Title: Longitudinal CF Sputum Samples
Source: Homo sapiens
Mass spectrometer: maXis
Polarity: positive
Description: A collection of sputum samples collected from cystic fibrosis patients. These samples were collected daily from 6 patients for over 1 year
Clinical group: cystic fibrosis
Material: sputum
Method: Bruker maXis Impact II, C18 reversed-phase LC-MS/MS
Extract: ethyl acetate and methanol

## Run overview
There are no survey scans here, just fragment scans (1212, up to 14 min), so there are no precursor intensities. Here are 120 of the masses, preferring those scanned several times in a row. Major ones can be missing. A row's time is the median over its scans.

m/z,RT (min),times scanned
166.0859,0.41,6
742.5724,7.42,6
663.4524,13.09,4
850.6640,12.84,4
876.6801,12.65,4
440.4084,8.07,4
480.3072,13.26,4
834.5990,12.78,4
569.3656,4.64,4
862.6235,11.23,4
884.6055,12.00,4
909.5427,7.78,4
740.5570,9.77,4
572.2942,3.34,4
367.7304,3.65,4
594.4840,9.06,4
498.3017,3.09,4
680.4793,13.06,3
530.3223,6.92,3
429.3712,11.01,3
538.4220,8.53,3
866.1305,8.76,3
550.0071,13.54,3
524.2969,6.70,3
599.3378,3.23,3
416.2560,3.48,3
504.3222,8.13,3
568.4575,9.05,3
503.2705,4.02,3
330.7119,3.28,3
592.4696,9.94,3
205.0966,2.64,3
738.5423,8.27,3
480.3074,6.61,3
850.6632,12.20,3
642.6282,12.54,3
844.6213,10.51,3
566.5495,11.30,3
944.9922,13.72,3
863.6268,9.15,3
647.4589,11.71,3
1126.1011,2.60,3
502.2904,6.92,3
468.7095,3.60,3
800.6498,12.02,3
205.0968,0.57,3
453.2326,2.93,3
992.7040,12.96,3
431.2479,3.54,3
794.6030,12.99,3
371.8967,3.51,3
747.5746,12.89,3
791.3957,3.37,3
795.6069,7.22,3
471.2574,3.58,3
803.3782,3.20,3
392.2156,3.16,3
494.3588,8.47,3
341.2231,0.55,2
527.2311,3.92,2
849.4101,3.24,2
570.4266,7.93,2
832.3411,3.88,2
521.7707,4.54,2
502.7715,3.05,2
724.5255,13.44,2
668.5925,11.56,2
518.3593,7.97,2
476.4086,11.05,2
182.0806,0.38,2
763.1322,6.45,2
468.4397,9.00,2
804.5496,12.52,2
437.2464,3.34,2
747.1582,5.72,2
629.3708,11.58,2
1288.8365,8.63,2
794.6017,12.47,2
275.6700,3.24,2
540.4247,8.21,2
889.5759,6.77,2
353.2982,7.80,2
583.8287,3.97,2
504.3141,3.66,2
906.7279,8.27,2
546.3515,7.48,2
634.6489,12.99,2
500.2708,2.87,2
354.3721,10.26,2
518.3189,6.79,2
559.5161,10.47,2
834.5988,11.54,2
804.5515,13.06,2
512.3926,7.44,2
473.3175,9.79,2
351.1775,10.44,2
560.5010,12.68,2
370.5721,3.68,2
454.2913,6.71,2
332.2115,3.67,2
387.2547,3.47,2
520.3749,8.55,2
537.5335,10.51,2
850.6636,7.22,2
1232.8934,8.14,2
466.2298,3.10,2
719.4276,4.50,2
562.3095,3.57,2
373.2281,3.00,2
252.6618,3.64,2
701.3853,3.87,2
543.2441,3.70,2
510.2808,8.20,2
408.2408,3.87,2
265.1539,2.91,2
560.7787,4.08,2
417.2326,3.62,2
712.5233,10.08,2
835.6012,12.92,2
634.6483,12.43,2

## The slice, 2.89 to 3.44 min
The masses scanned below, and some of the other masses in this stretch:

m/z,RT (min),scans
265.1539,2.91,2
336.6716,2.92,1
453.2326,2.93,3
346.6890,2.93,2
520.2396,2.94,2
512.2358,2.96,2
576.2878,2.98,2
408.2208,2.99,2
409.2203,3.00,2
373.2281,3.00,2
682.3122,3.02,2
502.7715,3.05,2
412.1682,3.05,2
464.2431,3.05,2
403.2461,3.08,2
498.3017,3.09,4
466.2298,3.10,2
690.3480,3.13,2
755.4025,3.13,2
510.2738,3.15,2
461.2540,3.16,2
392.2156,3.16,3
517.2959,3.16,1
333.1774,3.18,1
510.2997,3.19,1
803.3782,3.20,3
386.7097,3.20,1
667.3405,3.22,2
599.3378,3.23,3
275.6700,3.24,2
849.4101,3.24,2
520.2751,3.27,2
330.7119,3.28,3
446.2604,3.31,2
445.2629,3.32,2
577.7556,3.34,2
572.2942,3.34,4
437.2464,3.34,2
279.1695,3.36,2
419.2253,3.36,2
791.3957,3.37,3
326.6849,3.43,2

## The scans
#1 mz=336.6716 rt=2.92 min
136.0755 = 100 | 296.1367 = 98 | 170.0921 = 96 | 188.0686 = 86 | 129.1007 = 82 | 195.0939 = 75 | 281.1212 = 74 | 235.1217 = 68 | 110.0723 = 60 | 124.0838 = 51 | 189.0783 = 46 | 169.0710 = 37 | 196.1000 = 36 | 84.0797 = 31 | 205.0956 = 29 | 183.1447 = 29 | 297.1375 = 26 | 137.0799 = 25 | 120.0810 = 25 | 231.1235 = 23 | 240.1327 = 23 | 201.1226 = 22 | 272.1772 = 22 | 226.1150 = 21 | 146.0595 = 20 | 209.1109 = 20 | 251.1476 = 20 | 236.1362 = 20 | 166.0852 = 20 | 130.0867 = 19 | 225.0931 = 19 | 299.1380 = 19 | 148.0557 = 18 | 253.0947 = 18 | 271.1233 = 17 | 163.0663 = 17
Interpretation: By mass alone: 136.0755 C8H10NO+, 120.0810 C8H10N+.

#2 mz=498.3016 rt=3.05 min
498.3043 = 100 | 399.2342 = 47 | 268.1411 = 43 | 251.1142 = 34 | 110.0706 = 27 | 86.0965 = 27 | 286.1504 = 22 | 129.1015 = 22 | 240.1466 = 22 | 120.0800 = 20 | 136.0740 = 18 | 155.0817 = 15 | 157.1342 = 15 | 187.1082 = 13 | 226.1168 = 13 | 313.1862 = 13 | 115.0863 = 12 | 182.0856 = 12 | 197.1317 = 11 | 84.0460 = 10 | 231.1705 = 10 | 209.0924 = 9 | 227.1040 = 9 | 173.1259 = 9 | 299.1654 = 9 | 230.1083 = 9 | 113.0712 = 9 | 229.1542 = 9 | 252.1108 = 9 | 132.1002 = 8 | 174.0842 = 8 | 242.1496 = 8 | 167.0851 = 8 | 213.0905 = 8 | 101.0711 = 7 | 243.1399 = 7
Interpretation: C22H40N7O6+; most likely C22H39N7O6 as [M+H]+. No structure assigned. A better scan would help confirm this.
Candidates for C22H39N7O6 [M+H]+, with the chance of each: CC(C)CC(NC(=O)C(CCCNC(=N)N)NC(=O)C1CCC(=O)N1)C(=O)NC(C(=O)O)C(C)C (in silico), p=0.10; CCC(C)C(NC(=O)C(CCCNC(=N)N)NC(=O)C1CCC(=O)N1)C(=O)NC(C(=O)O)C(C)C (in silico), p=0.04; not listed, p=0.86

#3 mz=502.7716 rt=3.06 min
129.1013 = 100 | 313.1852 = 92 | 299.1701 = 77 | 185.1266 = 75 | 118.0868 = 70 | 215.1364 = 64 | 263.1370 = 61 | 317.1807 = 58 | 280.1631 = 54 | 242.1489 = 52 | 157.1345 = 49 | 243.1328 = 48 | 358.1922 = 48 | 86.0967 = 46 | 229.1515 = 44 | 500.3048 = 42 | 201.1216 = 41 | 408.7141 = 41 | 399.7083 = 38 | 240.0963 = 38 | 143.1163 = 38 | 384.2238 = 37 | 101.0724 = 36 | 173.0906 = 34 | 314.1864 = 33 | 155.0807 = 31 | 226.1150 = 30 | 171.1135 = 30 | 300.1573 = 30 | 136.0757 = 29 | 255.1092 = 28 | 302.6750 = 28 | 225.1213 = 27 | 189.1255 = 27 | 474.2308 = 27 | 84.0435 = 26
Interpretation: By mass alone: 136.0757 C8H10NO+, 86.0967 C5H12N+.

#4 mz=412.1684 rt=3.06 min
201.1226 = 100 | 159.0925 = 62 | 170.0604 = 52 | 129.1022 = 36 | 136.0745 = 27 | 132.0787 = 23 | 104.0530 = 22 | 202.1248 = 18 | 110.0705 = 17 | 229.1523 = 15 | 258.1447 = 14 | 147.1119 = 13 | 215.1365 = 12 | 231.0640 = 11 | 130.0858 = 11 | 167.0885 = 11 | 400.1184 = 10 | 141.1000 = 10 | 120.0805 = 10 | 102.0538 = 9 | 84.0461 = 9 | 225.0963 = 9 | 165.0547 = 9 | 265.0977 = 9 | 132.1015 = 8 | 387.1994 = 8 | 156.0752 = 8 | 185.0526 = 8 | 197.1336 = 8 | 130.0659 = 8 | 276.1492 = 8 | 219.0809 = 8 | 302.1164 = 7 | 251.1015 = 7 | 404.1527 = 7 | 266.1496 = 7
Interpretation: By mass alone: 132.1015 C6H14NO2+, 130.0858 C6H12NO2+, 129.1022 C6H13N2O+, 120.0805 C8H10N+.

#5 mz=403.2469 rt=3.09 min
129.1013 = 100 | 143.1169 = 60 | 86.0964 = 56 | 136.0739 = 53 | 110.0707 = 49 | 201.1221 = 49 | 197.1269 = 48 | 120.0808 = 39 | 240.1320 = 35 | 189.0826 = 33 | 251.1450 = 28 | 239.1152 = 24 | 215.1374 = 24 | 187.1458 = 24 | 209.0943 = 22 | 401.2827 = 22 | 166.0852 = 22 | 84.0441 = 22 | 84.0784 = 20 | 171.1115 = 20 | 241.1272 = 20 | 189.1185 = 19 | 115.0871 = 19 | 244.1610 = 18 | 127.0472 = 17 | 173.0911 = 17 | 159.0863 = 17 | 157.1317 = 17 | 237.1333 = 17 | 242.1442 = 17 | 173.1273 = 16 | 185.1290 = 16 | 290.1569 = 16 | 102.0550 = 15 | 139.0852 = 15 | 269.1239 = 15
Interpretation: By mass alone: 120.0808 C8H10N+, 110.0707 C5H8N3+, 102.0550 C4H8NO2+, 86.0964 C5H12N+, 84.0441 C4H6NO+.

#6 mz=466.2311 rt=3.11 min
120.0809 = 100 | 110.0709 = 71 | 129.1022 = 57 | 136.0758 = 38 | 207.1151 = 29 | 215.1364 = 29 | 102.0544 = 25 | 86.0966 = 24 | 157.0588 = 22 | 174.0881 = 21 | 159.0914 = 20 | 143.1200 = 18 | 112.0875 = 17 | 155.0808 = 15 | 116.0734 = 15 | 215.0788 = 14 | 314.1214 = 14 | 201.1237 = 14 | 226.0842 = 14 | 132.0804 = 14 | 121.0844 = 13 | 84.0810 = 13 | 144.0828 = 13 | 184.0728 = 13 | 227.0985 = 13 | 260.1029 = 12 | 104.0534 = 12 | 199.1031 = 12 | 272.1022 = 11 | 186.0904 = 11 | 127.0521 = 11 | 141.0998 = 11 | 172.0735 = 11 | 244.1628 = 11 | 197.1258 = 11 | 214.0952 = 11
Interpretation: By mass alone: 136.0758 C8H10NO+, 129.1022 C6H13N2O+, 120.0809 C8H10N+, 110.0709 C5H8N3+, 102.0544 C4H8NO2+.

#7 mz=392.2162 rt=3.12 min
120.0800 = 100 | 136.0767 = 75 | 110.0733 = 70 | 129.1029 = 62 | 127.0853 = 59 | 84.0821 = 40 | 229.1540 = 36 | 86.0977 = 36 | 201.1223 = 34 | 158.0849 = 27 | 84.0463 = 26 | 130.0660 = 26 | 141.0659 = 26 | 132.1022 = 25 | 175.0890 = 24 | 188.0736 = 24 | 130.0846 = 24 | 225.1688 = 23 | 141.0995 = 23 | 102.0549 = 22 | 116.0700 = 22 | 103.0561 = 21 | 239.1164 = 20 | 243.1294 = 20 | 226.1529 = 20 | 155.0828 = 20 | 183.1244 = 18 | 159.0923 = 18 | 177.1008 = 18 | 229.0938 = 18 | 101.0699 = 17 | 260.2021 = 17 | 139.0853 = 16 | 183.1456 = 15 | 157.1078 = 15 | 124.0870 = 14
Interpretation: Tentative composition C20H30N3O5+. A better scan would help confirm this.

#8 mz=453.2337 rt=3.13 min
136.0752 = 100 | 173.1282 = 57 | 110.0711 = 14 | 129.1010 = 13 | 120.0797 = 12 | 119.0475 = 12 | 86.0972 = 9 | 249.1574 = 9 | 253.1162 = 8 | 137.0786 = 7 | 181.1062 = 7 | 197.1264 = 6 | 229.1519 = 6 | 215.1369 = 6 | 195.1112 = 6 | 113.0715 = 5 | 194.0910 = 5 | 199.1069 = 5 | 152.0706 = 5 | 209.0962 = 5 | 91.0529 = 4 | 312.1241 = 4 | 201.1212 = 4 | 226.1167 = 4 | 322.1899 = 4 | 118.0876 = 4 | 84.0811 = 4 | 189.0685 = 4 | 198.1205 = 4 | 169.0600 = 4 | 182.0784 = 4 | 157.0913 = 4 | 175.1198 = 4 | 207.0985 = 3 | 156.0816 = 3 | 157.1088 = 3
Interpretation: [M+H]+ of C21H32N4O7; a weak lead is CC(C)CC(NC(=O)C(N)CO)C(=O)NC(Cc1ccc(O)cc1)C(=O)NC(C)C(=O)O or something close to it.
Candidates for C21H32N4O7 [M+H]+, with the chance of each: CC(C)CC(NC(=O)C(N)CO)C(=O)NC(Cc1ccc(O)cc1)C(=O)NC(C)C(=O)O, p=0.16; CCC(C)C(NC(=O)C(N)CO)C(=O)NC(Cc1ccc(O)cc1)C(=O)NC(C)C(=O)O (in silico), p=0.04; not listed, p=0.80

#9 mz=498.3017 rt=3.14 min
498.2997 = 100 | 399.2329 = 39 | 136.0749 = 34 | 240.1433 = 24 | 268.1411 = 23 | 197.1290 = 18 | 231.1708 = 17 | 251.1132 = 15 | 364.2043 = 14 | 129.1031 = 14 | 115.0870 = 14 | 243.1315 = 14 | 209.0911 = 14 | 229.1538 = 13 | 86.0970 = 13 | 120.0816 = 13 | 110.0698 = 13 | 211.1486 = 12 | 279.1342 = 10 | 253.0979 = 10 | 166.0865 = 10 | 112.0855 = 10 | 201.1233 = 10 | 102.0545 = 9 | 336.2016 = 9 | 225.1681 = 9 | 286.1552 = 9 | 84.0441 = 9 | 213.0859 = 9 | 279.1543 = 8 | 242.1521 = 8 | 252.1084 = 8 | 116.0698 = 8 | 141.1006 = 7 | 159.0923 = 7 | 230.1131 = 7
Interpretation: C22H40N7O6+; most likely C22H39N7O6 as [M+H]+. No structure assigned. A better scan would help confirm this.
Candidates for C22H39N7O6 [M+H]+, with the chance of each: CC(C)CC(NC(=O)C(CCCNC(=N)N)NC(=O)C1CCC(=O)N1)C(=O)NC(C(=O)O)C(C)C (in silico), p=0.10; CCC(C)C(NC(=O)C(CCCNC(=N)N)NC(=O)C1CCC(=O)N1)C(=O)NC(C(=O)O)C(C)C (in silico), p=0.04; not listed, p=0.86

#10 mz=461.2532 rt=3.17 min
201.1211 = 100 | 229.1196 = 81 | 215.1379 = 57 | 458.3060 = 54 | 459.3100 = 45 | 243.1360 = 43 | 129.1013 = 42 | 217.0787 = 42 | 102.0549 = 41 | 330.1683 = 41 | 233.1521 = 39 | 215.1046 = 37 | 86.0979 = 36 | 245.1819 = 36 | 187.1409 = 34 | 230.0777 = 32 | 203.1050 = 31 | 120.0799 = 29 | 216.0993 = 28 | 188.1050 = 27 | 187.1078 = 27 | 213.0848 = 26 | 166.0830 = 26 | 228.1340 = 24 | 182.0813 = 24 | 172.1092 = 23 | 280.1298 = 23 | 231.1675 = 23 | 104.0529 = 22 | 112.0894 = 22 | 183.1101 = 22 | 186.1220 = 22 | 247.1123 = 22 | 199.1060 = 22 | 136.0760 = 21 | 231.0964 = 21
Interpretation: By mass alone: 136.0760 C8H10NO+, 102.0549 C4H8NO2+.

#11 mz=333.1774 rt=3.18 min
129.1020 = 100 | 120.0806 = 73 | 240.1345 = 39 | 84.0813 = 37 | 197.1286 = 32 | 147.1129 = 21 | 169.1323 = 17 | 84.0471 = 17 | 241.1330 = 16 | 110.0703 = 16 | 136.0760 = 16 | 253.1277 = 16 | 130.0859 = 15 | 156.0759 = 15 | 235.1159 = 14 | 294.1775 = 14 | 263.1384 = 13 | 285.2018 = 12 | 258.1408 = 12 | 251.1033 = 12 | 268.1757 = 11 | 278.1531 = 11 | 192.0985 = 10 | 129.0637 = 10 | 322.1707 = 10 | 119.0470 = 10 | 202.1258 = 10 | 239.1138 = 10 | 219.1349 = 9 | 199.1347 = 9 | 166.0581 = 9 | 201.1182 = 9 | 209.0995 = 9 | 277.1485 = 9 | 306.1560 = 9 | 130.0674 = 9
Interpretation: By mass alone: 147.1129 C6H15N2O2+, 136.0760 C8H10NO+, 130.0859 C6H12NO2+, 129.1020 C6H13N2O+, 120.0806 C8H10N+.

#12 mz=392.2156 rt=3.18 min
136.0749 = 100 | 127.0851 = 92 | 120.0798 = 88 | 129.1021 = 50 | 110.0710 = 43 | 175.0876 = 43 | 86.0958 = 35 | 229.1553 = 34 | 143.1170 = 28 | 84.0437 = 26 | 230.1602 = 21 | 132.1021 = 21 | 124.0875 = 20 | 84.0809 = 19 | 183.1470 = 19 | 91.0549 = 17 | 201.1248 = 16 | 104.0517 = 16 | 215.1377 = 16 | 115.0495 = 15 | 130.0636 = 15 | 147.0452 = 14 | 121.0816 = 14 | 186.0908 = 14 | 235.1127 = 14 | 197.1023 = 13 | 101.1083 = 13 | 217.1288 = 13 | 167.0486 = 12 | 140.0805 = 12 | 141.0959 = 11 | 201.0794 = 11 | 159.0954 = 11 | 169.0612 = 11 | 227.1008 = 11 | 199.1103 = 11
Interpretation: C20H30N3O5+; most likely C20H29N3O5 as [M+H]+. No structure assigned. A better scan would help confirm this.
Candidates for C20H29N3O5 [M+H]+, with the chance of each: Tyr-Pro-Ile, CCC(C)C(NC(=O)C1CCCN1C(=O)C(N)Cc1ccc(O)cc1)C(=O)O, p=0.15; Tyr-Pro-Leu, CC(C)CC(NC(=O)C1CCCN1C(=O)C(N)Cc1ccc(O)cc1)C(=O)O, p=0.08; not listed, p=0.77

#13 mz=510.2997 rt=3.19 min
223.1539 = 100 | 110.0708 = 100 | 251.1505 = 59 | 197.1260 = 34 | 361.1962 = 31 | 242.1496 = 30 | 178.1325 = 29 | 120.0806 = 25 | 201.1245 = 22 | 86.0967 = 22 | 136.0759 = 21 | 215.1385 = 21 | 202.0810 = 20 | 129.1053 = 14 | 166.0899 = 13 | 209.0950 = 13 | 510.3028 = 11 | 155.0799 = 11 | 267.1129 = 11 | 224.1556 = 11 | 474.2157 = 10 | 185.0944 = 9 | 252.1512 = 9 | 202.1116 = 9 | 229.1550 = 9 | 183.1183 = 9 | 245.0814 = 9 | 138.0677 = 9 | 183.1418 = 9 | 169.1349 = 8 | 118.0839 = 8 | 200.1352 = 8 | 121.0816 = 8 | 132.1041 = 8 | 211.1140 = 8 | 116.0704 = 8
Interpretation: C23H40N7O6+; most likely C23H39N7O6 as [M+H]+. No structure assigned.

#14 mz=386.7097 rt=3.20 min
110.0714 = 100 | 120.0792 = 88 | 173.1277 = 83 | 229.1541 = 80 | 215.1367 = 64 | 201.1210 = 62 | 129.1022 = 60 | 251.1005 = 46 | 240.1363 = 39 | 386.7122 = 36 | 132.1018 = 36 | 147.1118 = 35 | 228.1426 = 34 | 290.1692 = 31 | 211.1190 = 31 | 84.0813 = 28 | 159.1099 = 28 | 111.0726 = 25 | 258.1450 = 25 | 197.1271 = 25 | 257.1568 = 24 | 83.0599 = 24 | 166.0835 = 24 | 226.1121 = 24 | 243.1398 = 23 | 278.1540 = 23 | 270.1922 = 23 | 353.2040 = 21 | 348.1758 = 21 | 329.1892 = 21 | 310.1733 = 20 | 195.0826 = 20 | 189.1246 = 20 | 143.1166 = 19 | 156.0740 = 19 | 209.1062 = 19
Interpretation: By mass alone: 132.1018 C6H14NO2+, 129.1022 C6H13N2O+, 110.0714 C5H8N3+, 83.0599 C4H7N2+.

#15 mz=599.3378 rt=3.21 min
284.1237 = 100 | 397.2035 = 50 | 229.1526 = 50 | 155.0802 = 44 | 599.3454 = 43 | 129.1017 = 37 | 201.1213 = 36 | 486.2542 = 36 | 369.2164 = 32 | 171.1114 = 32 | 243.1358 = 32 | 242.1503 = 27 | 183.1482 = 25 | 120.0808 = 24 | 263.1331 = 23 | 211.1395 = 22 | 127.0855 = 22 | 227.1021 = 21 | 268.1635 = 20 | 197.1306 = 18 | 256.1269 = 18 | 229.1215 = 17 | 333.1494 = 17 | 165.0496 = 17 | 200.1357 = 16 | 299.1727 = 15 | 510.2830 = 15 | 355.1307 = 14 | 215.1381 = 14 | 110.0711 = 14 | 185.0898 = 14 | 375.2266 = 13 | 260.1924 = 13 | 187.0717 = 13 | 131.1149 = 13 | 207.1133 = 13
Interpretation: C27H47N6O9+; most likely C27H46N6O9 as [M+H]+. No structure assigned.

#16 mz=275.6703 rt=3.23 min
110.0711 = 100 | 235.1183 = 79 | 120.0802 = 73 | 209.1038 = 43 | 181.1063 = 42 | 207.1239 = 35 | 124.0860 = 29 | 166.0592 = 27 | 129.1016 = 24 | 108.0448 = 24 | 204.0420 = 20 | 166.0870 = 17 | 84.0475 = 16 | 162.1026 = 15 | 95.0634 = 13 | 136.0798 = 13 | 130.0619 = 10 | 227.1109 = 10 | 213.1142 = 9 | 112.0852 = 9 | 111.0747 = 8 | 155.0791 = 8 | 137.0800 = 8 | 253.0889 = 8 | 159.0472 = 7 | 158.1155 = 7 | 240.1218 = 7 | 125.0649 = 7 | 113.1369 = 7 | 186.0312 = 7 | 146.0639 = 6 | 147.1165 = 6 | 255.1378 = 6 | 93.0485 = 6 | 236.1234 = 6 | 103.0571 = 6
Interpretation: Not annotated.

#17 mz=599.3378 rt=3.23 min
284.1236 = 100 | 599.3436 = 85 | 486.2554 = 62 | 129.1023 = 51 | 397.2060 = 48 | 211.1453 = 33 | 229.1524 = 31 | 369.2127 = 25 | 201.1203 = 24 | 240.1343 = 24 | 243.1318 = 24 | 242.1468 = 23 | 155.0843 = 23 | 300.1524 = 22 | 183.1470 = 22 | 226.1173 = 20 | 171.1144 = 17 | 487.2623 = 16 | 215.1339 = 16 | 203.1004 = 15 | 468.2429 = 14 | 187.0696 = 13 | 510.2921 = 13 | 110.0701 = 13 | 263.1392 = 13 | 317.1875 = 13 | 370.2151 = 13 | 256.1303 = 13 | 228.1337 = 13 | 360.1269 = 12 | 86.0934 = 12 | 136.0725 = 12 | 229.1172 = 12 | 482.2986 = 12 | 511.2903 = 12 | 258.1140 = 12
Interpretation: By mass alone: 129.1023 C6H13N2O+.

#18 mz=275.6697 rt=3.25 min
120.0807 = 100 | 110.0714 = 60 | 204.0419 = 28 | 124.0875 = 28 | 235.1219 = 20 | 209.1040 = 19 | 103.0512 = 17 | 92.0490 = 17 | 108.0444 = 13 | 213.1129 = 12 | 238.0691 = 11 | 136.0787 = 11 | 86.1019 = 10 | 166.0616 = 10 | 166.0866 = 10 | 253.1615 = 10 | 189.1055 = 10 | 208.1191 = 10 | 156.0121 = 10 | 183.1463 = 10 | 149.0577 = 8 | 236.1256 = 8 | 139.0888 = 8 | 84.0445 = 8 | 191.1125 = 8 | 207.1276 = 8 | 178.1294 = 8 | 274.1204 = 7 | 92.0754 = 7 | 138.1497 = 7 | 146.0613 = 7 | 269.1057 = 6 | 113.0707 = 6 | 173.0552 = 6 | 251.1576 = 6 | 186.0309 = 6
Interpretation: No annotation.

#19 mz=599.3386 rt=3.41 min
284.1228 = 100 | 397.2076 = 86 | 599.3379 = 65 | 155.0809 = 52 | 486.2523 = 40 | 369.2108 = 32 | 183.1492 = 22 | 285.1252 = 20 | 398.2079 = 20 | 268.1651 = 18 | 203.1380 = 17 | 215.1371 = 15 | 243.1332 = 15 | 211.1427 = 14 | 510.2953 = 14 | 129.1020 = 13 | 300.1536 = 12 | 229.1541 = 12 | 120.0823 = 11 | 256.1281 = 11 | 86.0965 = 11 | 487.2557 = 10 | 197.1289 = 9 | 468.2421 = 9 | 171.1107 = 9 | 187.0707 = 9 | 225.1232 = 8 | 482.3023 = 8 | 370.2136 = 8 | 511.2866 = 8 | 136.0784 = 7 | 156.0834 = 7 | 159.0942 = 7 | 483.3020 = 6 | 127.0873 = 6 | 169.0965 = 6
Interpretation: C27H47N6O9+; most likely C27H46N6O9 as [M+H]+. No structure assigned.

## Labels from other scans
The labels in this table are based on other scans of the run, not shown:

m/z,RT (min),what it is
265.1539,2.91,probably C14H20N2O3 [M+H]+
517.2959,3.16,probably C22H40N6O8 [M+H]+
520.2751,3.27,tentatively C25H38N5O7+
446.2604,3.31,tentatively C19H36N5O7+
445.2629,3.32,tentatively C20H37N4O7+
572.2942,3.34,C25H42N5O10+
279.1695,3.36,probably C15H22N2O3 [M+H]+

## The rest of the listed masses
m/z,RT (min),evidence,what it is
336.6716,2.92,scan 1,unknown
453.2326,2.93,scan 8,"tentatively CC(C)CC(NC(=O)C(N)CO)C(=O)NC(Cc1ccc(O)cc1)C(=O)NC(C)C(=O)O or an isomer, C21H32N4O7 [M+H]+"
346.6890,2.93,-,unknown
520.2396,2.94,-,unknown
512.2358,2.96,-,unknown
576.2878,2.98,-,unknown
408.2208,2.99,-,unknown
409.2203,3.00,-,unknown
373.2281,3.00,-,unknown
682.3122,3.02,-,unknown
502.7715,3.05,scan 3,unknown
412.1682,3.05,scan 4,unknown
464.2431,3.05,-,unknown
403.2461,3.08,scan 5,unknown
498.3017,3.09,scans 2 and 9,probably C22H39N7O6 [M+H]+
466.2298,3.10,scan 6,unknown
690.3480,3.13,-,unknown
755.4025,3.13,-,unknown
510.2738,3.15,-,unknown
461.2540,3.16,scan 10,unknown
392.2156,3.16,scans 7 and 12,probably C20H29N3O5 [M+H]+
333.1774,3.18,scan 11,unknown
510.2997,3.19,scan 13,probably C23H39N7O6 [M+H]+
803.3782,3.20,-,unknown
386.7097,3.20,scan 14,unknown
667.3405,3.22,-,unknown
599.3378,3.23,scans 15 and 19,probably C27H46N6O9 [M+H]+
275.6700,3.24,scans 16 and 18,unknown
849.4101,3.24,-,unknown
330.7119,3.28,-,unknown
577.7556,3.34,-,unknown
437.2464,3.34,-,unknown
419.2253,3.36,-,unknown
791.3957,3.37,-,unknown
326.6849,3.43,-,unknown